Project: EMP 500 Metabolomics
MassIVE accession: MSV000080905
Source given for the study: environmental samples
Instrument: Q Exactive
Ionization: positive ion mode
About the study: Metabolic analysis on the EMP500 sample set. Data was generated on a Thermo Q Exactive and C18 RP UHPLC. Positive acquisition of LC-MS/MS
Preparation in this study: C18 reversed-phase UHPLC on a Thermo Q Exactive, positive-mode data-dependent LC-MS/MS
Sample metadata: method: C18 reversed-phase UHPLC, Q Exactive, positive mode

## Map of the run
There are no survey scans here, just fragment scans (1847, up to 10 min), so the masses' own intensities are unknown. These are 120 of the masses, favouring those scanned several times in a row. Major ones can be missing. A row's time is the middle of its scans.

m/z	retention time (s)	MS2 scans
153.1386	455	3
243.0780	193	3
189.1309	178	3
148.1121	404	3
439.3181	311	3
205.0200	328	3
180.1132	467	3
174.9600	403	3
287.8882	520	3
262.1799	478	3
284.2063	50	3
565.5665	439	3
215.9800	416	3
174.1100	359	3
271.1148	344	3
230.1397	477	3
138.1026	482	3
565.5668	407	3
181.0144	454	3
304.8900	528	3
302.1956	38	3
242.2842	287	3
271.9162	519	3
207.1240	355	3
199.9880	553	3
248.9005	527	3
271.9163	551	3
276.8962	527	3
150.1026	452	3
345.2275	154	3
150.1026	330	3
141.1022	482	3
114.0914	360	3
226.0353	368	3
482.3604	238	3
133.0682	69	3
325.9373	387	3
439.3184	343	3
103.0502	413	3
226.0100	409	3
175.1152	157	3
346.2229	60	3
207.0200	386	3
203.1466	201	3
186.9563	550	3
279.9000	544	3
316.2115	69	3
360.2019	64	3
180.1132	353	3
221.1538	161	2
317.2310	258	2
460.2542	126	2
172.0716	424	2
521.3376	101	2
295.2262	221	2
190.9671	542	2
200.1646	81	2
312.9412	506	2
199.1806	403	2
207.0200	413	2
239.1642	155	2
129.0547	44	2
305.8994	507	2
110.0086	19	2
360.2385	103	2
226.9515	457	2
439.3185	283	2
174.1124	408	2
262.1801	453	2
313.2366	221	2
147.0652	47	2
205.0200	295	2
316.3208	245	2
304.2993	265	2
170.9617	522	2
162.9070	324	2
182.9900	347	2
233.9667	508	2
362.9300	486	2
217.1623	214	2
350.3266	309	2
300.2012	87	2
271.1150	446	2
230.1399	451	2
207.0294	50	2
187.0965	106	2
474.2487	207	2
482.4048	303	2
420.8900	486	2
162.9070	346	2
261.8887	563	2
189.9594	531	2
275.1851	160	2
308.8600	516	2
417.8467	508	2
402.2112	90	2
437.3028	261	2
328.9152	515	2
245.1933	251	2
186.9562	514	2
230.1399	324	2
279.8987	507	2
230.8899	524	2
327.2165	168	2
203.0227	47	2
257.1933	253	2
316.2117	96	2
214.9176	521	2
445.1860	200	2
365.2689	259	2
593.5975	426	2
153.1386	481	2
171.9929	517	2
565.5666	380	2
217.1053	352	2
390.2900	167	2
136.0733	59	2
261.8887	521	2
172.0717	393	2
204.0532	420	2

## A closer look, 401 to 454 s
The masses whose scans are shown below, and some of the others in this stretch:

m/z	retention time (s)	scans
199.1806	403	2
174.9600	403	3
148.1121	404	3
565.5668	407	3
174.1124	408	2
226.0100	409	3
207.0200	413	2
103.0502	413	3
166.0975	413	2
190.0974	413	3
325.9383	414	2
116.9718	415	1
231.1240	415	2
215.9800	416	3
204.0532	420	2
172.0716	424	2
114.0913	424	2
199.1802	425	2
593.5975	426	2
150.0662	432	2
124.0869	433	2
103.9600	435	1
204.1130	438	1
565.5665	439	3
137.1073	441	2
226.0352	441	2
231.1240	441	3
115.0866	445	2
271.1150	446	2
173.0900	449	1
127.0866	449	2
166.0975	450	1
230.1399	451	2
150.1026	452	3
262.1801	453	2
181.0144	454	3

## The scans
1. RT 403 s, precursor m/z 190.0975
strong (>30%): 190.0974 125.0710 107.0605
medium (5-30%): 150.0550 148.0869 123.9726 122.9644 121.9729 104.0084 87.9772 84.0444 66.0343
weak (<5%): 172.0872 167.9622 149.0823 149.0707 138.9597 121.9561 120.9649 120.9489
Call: Likely formula C10H11N3O ([M+H]+, ion C10H12N3O+).
Possible structures for C10H11N3O [M+H]+ (probability):
20% Cc1cc(C)n2c(=O)cc(C)nc2n1 (in silico)
80% not listed
Fragment ions:
190.0974 C10H12N3O+ precursor
172.0872 C10H10N3+
148.0869 C8H10N3+
125.0710 C6H9N2O+
107.0605 C6H7N2+
84.0444 C4H6NO+
66.0343 C4H4N+

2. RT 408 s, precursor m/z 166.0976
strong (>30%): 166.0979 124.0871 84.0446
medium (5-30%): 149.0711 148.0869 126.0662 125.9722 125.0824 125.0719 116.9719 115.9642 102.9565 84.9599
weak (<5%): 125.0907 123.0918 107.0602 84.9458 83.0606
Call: Ion formula C8H12N3O+; adduct and structure open.
Fragment ions:
166.0979 C8H12N3O+ precursor
149.0711 C8H9N2O+
148.0869 C8H10N3+
126.0662 C5H8N3O+
125.0719 C6H9N2O+
124.0871 C6H10N3+
123.0918 C7H11N2+
84.0446 C4H6NO+
83.0606 C4H7N2+

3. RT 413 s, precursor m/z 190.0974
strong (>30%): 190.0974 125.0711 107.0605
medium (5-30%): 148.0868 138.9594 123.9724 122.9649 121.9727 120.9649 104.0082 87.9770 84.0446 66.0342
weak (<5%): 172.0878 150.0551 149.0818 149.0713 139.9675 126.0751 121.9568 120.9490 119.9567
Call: Likely formula C10H11N3O ([M+H]+, ion C10H12N3O+).
Possible structures for C10H11N3O [M+H]+ (probability):
20% Cc1cc(C)n2c(=O)cc(C)nc2n1 (in silico)
80% not listed
Fragment ions:
190.0974 C10H12N3O+ precursor
172.0878 C10H10N3+
149.0713 C8H9N2O+
148.0868 C8H10N3+
125.0711 C6H9N2O+
107.0605 C6H7N2+
84.0446 C4H6NO+
66.0342 C4H4N+

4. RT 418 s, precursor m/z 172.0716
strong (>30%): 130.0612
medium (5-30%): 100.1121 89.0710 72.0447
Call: Likely formula C6H9N3O3 ([M+H]+, ion C6H10N3O3+).
Possible structures for C6H9N3O3 [M+H]+ (probability):
11% 1-[2-(nitromethylidene)imidazolidin-1-yl]ethanone, CC(=O)N1CCNC1=C[N+](=O)[O-]
89% not listed
Fragment ions:
130.0612 C4H8N3O2+
89.0710 C3H9N2O+
72.0447 C3H6NO+

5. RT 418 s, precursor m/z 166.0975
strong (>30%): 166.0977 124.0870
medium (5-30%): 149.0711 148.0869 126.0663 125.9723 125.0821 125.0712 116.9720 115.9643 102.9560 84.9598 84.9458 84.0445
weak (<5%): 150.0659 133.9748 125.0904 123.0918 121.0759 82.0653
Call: Ion formula C8H12N3O+; adduct and structure open.
Fragment ions:
166.0977 C8H12N3O+ precursor
150.0659 C7H8N3O+
149.0711 C8H9N2O+
148.0869 C8H10N3+
126.0663 C5H8N3O+
125.0712 C6H9N2O+
124.0870 C6H10N3+
123.0918 C7H11N2+
121.0759 C7H9N2+
84.0445 C4H6NO+

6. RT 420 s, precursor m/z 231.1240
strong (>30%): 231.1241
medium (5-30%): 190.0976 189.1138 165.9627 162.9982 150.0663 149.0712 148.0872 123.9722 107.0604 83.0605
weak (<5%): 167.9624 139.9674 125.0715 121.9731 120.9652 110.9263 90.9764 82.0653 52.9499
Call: Ion formula C12H15N4O+; adduct and structure open.
Fragment ions:
231.1241 C12H15N4O+ precursor
190.0976 C10H12N3O+
189.1138 C10H13N4+
150.0663 C7H8N3O+
149.0712 C8H9N2O+
148.0872 C8H10N3+
125.0715 C6H9N2O+
107.0604 C6H7N2+
83.0605 C4H7N2+
82.0653 C5H8N+

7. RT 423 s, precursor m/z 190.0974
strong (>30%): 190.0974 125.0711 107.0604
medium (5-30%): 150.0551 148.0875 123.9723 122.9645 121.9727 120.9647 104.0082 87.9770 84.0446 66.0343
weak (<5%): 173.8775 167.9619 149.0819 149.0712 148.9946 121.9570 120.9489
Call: Likely formula C10H11N3O ([M+H]+, ion C10H12N3O+).
Possible structures for C10H11N3O [M+H]+ (probability):
20% Cc1cc(C)n2c(=O)cc(C)nc2n1 (in silico)
80% not listed
Fragment ions:
190.0974 C10H12N3O+ precursor
148.0875 C8H10N3+
125.0711 C6H9N2O+
107.0604 C6H7N2+
84.0446 C4H6NO+
66.0343 C4H4N+

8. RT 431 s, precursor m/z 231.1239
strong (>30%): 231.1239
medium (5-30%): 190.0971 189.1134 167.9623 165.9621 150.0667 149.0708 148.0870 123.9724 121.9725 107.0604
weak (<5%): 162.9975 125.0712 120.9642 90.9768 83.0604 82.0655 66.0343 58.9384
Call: Ion formula C12H15N4O+; adduct and structure open.
Fragment ions:
231.1239 C12H15N4O+ precursor
190.0971 C10H12N3O+
189.1134 C10H13N4+
150.0667 C7H8N3O+
149.0708 C8H9N2O+
148.0870 C8H10N3+
125.0712 C6H9N2O+
107.0604 C6H7N2+
83.0604 C4H7N2+
82.0655 C5H8N+
66.0343 C4H4N+

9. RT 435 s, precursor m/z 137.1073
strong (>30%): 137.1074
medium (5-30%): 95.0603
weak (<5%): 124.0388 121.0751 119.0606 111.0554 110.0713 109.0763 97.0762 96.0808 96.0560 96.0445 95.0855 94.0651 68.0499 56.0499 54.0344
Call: Ion formula C8H13N2+; adduct and structure open.
Fragment ions:
137.1074 C8H13N2+ precursor
109.0763 C6H9N2+
97.0762 C5H9N2+
96.0808 C6H10N+
95.0855 C7H11+
95.0603 C5H7N2+
94.0651 C6H8N+
68.0499 C4H6N+
56.0499 C3H6N+
54.0344 C3H4N+

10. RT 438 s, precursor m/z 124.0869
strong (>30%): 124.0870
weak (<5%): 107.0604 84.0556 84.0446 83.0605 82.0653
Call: Ion formula C6H10N3+; adduct and structure open.
Fragment ions:
124.0870 C6H10N3+ precursor
107.0604 C6H7N2+
84.0556 C3H6N3+
83.0605 C4H7N2+
82.0653 C5H8N+

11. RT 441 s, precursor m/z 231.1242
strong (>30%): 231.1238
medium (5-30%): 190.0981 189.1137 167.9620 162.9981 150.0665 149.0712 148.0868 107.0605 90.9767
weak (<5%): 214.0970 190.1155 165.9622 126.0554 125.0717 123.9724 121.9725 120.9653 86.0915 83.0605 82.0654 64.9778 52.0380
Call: Ion formula C12H15N4O+; adduct and structure open.
Fragment ions:
231.1238 C12H15N4O+ precursor
214.0970 C12H12N3O+
190.0981 C10H12N3O+
189.1137 C10H13N4+
150.0665 C7H8N3O+
149.0712 C8H9N2O+
148.0868 C8H10N3+
125.0717 C6H9N2O+
107.0605 C6H7N2+
83.0605 C4H7N2+
82.0654 C5H8N+

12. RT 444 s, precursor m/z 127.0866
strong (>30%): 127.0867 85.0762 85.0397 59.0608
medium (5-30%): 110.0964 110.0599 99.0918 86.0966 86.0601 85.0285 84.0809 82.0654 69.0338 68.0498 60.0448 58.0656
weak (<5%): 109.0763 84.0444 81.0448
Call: Likely formula C6H10N2O ([M+H]+, ion C6H11N2O+).
Possible structures for C6H10N2O [M+H]+ (probability):
45% 2,4-dimethyl-4,5-dihydro-1H-pyrimidin-6-one, CC1=NC(C)CC(=O)N1
6% 2-methyl-1,4,5,6-tetrahydro-1,3-diazepin-7-one, CC1=NCCCC(=O)N1
49% not listed
Fragment ions:
127.0867 C6H11N2O+ precursor
110.0599 C6H8NO+
109.0763 C6H9N2+
99.0918 C5H11N2+
86.0601 C4H8NO+
85.0762 C4H9N2+
85.0397 C3H5N2O+
84.0809 C5H10N+
82.0654 C5H8N+
81.0448 C4H5N2+
69.0338 C4H5O+
68.0498 C4H6N+
60.0448 C2H6NO+
59.0608 C2H7N2+
58.0656 C3H8N+

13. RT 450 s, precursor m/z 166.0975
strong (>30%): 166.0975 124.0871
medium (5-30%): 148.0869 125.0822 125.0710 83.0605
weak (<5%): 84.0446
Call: Likely formula C8H11N3O ([M+H]+, ion C8H12N3O+).
Possible structures for C8H11N3O [M+H]+ (probability):
9% N-(2,5-dimethylpyrimidin-4-yl)acetamide, CC(=O)Nc1nc(C)ncc1C (in silico)
4% CC(=O)Nc1cnc(C)nc1C (in silico)
4% CC(=O)Nc1nc(C)cnc1C (in silico)
83% not listed
Fragment ions:
166.0975 C8H12N3O+ precursor
148.0869 C8H10N3+
125.0710 C6H9N2O+
124.0871 C6H10N3+
83.0605 C4H7N2+

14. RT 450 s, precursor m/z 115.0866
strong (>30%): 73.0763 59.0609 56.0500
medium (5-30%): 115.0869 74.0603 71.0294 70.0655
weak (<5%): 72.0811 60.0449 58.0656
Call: Likely formula C5H10N2O ([M+H]+, ion C5H11N2O+).
Possible structures for C5H10N2O [M+H]+ (probability):
11% N-(1-aminopropylidene)acetamide, CCC(N)=NC(C)=O
5% N-ethanimidoyl-N-methylacetamide, CC(=N)N(C)C(C)=O
84% not listed
Fragment ions:
115.0869 C5H11N2O+ precursor
74.0603 C3H8NO+
73.0763 C3H9N2+
72.0811 C4H10N+
70.0655 C4H8N+
60.0449 C2H6NO+
59.0609 C2H7N2+
56.0500 C3H6N+

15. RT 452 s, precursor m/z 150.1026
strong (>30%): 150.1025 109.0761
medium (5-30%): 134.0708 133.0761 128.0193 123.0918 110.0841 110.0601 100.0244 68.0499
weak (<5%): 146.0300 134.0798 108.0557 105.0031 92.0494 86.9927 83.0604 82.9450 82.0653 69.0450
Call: Ion formula C8H12N3+; adduct and structure open.
Fragment ions:
150.1025 C8H12N3+ precursor
134.0708 C7H8N3+
133.0761 C8H9N2+
123.0918 C7H11N2+
109.0761 C6H9N2+
108.0557 C5H6N3+
83.0604 C4H7N2+
82.0653 C5H8N+
69.0450 C3H5N2+
68.0499 C4H6N+

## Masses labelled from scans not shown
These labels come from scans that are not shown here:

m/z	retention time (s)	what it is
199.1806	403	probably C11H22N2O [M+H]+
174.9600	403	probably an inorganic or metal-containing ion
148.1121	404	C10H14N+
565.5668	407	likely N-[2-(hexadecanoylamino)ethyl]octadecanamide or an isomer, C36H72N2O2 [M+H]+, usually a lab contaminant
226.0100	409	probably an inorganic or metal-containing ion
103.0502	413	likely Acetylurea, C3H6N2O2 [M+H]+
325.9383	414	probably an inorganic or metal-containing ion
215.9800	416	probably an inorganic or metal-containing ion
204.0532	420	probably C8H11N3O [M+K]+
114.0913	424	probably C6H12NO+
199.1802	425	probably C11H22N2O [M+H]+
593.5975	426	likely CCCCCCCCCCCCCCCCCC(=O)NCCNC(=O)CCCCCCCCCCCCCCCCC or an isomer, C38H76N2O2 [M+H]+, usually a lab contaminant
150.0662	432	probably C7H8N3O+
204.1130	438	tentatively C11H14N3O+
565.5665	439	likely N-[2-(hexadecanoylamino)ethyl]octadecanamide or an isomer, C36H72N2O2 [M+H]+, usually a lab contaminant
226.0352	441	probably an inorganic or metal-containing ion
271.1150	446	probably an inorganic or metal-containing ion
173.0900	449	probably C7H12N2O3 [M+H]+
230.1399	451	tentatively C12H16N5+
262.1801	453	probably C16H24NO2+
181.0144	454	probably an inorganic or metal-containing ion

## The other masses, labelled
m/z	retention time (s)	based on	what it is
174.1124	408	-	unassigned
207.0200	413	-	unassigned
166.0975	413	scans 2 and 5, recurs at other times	C8H12N3O+ (perhaps background, or a peak's tail)
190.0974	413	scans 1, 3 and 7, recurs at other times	probably C10H11N3O [M+H]+ (perhaps background, or a peak's tail)
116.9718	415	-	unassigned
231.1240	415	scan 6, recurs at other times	C12H15N4O+ (perhaps background, or a peak's tail)
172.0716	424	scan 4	probably C6H9N3O3 [M+H]+
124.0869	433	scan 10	C6H10N3+
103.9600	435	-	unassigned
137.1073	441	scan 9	C8H13N2+
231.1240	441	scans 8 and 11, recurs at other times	C12H15N4O+ (perhaps background, or a peak's tail)
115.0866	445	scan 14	probably C5H10N2O [M+H]+
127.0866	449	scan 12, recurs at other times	probably C6H10N2O [M+H]+ (perhaps background, or a peak's tail)
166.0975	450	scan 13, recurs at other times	probably C8H11N3O [M+H]+ (perhaps background, or a peak's tail)
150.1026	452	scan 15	C8H12N3+